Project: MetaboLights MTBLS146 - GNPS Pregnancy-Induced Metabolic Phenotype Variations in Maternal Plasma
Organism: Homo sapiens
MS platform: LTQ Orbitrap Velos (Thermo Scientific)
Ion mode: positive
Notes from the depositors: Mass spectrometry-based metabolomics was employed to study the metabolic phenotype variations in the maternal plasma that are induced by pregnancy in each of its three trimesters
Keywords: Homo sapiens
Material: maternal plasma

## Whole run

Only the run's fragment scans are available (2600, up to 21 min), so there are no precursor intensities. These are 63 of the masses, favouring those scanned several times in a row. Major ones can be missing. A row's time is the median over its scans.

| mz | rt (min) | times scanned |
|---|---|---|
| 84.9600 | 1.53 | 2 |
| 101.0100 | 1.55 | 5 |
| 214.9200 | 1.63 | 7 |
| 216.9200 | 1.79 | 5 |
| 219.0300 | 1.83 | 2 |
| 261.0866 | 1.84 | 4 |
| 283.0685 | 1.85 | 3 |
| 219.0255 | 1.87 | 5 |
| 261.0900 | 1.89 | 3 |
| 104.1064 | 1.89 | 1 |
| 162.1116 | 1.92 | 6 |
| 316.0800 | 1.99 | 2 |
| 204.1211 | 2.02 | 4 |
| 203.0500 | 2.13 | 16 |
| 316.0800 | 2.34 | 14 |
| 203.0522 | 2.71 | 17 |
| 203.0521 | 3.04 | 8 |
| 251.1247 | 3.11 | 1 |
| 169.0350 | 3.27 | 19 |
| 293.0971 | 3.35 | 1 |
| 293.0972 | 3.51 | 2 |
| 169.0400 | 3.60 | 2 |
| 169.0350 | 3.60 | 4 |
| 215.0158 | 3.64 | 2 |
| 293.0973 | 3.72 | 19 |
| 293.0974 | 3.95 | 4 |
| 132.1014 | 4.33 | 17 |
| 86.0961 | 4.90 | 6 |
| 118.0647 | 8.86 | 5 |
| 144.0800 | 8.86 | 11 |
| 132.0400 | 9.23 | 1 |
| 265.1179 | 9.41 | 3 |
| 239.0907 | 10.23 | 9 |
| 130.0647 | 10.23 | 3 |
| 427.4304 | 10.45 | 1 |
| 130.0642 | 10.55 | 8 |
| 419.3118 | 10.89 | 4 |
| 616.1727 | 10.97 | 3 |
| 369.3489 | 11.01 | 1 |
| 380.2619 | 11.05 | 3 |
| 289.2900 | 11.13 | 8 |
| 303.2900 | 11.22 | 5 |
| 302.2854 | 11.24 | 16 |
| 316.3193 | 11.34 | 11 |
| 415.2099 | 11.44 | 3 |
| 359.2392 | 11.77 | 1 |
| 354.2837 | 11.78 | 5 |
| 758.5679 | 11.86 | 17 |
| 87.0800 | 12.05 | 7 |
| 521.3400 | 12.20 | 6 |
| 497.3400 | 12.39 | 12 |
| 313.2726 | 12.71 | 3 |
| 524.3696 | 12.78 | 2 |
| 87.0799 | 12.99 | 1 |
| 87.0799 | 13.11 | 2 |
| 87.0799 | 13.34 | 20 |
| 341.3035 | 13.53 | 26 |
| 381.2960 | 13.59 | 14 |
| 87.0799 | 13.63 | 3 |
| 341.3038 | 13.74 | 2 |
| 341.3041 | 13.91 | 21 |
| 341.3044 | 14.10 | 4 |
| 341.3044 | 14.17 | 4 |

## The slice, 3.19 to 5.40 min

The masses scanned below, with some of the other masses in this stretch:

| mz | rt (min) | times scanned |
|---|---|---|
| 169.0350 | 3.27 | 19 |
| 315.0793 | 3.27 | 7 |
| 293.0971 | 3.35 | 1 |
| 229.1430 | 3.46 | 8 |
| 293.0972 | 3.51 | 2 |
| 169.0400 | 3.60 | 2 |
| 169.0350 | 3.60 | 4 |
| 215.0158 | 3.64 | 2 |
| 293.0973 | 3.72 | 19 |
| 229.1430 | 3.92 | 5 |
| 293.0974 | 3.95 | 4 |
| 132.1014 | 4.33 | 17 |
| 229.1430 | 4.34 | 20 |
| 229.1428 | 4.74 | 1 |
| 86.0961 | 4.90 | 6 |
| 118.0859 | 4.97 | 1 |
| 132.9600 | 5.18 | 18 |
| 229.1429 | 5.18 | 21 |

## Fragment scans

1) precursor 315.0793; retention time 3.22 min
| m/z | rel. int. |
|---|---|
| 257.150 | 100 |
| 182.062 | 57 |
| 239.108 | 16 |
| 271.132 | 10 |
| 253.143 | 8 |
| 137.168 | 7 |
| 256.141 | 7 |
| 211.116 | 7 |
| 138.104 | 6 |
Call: The ion is C10H16N2NaO8+. This scan alone may not settle the call. Much of the strong signal is not assigned to this ion.

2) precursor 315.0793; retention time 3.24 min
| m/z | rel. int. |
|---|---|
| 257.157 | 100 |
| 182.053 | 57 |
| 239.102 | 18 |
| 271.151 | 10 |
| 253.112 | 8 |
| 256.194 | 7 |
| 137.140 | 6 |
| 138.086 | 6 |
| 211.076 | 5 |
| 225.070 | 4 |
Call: Ion formula probably C10H16N2NaO8+. This scan alone may not settle the call. Much of the strong signal is not assigned to this ion.

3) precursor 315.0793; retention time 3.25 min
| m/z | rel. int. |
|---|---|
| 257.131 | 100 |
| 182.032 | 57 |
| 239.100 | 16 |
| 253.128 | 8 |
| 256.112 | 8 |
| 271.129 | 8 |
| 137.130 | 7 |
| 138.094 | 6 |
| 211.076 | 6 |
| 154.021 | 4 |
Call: Ion formula probably C10H16N2NaO8+. This scan alone may not settle the call. Much of the strong signal is not assigned to this ion.

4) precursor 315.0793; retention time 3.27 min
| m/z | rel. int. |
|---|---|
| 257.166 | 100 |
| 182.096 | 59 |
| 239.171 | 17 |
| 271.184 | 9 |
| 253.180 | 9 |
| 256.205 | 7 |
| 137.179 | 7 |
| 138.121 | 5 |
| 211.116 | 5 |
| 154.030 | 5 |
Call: Ion formula probably C10H16N2NaO8+. This scan alone may not settle the call. Much of the strong signal is not assigned to this ion.

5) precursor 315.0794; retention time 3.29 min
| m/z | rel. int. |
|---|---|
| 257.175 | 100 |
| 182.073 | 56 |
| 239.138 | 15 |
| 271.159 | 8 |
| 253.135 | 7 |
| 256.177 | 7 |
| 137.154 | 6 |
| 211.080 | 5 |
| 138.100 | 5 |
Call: The ion is C10H16N2NaO8+. This scan alone may not settle the call. Much of the strong signal is not assigned to this ion.

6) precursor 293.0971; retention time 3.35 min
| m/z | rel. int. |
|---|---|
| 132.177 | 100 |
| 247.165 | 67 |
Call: Ion formula probably C10H17N2O8+. Another ion of the same compound would help confirm this. Much of the strong signal is not assigned to this ion.

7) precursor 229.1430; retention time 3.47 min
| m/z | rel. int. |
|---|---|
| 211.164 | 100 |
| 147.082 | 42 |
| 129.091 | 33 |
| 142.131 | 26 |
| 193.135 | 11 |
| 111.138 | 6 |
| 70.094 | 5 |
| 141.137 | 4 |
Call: Ion formula probably C12H21O4+. This scan alone may not settle the call. Much of the strong signal is not assigned to this ion.

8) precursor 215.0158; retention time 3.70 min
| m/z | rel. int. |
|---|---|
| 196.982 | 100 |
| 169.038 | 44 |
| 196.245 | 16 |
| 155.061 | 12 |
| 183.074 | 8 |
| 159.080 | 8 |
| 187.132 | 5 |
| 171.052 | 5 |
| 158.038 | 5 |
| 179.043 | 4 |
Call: The ion is C6H8NaO7+. This scan alone may not settle the call. Much of the strong signal is not assigned to this ion.

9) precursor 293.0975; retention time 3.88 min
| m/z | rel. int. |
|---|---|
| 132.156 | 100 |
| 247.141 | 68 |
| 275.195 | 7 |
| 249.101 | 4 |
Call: Ion formula probably C10H17N2O8+. Another ion of the same compound would help confirm this. Much of the strong signal is not assigned to this ion.

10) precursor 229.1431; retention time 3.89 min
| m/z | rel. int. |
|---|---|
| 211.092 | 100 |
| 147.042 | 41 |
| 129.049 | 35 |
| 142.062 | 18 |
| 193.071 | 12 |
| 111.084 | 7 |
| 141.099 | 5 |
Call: Ion formula probably C12H21O4+. This scan alone may not settle the call. Much of the strong signal is not assigned to this ion.

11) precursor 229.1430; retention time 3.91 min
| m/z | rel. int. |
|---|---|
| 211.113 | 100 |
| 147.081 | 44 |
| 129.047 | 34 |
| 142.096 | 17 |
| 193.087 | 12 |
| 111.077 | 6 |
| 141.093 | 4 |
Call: Ion formula probably C12H21O4+. This scan alone may not settle the call. Much of the strong signal is not assigned to this ion.

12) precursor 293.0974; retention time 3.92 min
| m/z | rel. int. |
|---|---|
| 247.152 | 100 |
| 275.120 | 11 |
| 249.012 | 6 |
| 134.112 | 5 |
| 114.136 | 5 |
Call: Ion formula probably C10H17N2O8+. Another ion of the same compound would help confirm this. Much of the strong signal is not assigned to this ion.

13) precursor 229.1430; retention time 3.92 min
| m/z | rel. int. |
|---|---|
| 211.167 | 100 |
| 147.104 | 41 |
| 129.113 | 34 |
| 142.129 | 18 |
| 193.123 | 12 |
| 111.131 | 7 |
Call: Ion formula probably C12H21O4+. This scan alone may not settle the call. Much of the strong signal is not assigned to this ion.

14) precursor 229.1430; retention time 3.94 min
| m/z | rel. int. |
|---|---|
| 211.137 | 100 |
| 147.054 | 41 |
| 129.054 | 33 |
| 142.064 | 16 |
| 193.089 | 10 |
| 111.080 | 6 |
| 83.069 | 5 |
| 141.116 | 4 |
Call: Ion formula probably C12H21O4+. This scan alone may not settle the call. Much of the strong signal is not assigned to this ion.

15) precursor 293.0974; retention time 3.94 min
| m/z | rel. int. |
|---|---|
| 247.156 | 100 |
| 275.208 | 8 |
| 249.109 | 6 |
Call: Ion formula probably C10H17N2O8+. Another ion of the same compound would help confirm this. Much of the strong signal is not assigned to this ion.

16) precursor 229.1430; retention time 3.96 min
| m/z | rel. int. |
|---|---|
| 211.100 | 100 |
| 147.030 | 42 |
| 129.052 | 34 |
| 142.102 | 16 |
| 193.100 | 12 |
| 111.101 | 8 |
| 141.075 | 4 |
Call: Ion formula probably C12H21O4+. This scan alone may not settle the call. Much of the strong signal is not assigned to this ion.

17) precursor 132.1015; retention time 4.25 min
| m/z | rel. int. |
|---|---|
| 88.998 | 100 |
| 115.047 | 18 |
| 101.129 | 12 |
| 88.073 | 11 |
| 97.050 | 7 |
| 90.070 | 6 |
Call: Ion formula probably C6H14NO2+. This scan alone may not settle the call. Much of the strong signal is not assigned to this ion.

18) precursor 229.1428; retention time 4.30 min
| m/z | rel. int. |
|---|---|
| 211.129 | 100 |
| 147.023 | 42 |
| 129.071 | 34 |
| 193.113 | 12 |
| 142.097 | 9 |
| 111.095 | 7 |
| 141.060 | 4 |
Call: Ion formula probably C12H21O4+. This scan alone may not settle the call.

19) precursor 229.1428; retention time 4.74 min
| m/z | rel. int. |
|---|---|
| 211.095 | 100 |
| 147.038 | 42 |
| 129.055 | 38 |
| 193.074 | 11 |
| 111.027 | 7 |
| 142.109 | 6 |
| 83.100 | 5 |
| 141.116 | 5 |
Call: Ion formula probably C12H21O4+. This scan alone may not settle the call. Much of the strong signal is not assigned to this ion.

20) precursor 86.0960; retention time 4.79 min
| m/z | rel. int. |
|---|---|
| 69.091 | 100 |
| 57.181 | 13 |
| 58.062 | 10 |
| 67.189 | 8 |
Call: Ion formula probably C5H12N+. This scan alone may not settle the call. Much of the strong signal is not assigned to this ion.

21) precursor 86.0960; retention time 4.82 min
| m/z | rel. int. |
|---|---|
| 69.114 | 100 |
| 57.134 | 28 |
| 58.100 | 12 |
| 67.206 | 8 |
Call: Ion formula probably C5H12N+. This scan alone may not settle the call. Much of the strong signal is not assigned to this ion.

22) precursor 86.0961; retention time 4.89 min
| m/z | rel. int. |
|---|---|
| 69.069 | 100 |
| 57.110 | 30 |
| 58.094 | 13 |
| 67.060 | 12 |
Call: The ion is C5H12N+. This scan alone may not settle the call.
Fragment ions:
- 69.069 = C5H9+ (loss of NH3)

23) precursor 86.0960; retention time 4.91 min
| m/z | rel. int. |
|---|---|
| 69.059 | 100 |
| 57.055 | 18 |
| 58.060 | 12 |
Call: Ion formula probably C5H12N+. This scan alone may not settle the call. Much of the strong signal is not assigned to this ion.

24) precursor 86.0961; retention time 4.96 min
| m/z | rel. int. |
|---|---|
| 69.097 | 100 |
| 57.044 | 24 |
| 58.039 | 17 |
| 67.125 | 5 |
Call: Ion formula probably C5H12N+. This scan alone may not settle the call. Much of the strong signal is not assigned to this ion.

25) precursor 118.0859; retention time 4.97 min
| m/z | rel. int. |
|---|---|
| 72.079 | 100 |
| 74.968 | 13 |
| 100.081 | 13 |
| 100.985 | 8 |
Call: Ion formula probably C5H12NO2+.

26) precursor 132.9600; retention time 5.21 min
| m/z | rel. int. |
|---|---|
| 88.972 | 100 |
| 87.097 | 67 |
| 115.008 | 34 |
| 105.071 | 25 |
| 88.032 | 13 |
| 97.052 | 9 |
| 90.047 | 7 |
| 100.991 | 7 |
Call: Reads as inorganic or metal-containing ion. This scan alone may not settle the call.

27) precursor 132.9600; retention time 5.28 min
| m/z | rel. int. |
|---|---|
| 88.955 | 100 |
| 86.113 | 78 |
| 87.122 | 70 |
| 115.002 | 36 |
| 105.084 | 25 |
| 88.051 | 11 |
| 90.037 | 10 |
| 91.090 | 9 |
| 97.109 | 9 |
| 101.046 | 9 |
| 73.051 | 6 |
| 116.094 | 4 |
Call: Reads as inorganic or metal-containing ion. This scan alone may not settle the call.

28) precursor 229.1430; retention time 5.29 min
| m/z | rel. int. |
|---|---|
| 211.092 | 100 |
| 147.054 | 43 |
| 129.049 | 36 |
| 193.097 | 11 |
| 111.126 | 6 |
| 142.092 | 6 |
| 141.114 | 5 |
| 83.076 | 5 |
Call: The ion is C12H21O4+. This scan alone may not settle the call. Much of the strong signal is not assigned to this ion.

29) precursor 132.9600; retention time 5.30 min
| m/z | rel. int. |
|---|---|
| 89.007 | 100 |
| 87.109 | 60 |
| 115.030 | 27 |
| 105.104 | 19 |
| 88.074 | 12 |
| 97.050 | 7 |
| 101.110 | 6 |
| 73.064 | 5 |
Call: Reads as inorganic or metal-containing ion. This scan alone may not settle the call.

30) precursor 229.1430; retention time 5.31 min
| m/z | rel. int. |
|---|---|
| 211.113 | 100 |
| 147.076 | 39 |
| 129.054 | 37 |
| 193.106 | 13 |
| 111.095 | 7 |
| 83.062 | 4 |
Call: Ion formula probably C12H21O4+. This scan alone may not settle the call. Much of the strong signal is not assigned to this ion.

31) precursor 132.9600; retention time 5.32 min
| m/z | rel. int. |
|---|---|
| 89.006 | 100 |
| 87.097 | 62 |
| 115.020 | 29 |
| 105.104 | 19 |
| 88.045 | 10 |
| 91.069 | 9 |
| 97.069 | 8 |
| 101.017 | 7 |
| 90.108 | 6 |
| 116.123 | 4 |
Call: Reads as inorganic or metal-containing ion. This scan alone may not settle the call.

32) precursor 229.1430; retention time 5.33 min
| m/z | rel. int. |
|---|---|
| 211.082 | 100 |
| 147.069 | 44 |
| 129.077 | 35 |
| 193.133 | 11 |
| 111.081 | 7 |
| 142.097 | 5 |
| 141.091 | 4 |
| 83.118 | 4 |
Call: The ion is C12H21O4+. This scan alone may not settle the call. Much of the strong signal is not assigned to this ion.

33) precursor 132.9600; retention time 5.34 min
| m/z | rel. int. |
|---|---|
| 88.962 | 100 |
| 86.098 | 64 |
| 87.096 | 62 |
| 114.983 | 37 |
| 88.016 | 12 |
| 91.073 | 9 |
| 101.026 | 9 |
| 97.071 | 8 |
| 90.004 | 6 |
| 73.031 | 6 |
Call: Reads as inorganic or metal-containing ion. This scan alone may not settle the call.

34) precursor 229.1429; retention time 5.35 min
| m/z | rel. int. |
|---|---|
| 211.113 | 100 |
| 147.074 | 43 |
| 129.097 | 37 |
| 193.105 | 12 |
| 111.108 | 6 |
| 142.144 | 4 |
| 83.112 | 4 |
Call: Ion formula probably C12H21O4+. This scan alone may not settle the call. Much of the strong signal is not assigned to this ion.

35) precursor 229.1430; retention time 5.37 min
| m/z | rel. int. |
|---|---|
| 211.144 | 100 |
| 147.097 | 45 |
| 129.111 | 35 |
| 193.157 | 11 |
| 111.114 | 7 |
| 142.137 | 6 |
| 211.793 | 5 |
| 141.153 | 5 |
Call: Ion formula probably C12H21O4+. This scan alone may not settle the call. Much of the strong signal is not assigned to this ion.

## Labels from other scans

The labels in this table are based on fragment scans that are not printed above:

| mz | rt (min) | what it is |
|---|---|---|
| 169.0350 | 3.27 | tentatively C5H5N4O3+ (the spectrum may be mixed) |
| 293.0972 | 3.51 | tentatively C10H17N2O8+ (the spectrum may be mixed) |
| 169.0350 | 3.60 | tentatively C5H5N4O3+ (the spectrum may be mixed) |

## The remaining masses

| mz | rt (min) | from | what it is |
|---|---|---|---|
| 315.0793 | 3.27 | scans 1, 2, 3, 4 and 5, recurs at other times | probably C10H16N2NaO8+ (the spectrum may be mixed) (perhaps background, or a peak's tail) |
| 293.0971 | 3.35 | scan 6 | tentatively C10H17N2O8+ (the spectrum may be mixed) |
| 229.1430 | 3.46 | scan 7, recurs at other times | tentatively C12H21O4+ (the spectrum may be mixed) (perhaps background, or a peak's tail) |
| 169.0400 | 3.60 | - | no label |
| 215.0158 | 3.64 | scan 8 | probably C6H8NaO7+ (the spectrum may be mixed) |
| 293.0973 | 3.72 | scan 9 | tentatively C10H17N2O8+ (the spectrum may be mixed) |
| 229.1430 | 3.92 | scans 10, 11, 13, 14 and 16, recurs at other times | tentatively C12H21O4+ (the spectrum may be mixed) (perhaps background, or a peak's tail) |
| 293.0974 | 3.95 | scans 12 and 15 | tentatively C10H17N2O8+ (the spectrum may be mixed) |
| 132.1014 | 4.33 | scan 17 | tentatively C6H14NO2+ (the spectrum may be mixed) |
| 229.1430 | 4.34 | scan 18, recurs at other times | tentatively C12H21O4+ (perhaps background, or a peak's tail) |
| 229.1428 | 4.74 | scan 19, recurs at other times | tentatively C12H21O4+ (the spectrum may be mixed) (perhaps background, or a peak's tail) |
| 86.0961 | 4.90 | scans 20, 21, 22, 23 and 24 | tentatively C5H12N+ (the spectrum may be mixed) |
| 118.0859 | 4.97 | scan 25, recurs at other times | tentatively C5H12NO2+ (perhaps background, or a peak's tail) |
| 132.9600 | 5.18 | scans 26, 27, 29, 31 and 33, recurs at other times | probably an inorganic or metal-containing ion (perhaps background, or a peak's tail) |
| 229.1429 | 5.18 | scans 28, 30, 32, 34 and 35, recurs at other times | probably C12H21O4+ (the spectrum may be mixed) (perhaps background, or a peak's tail) |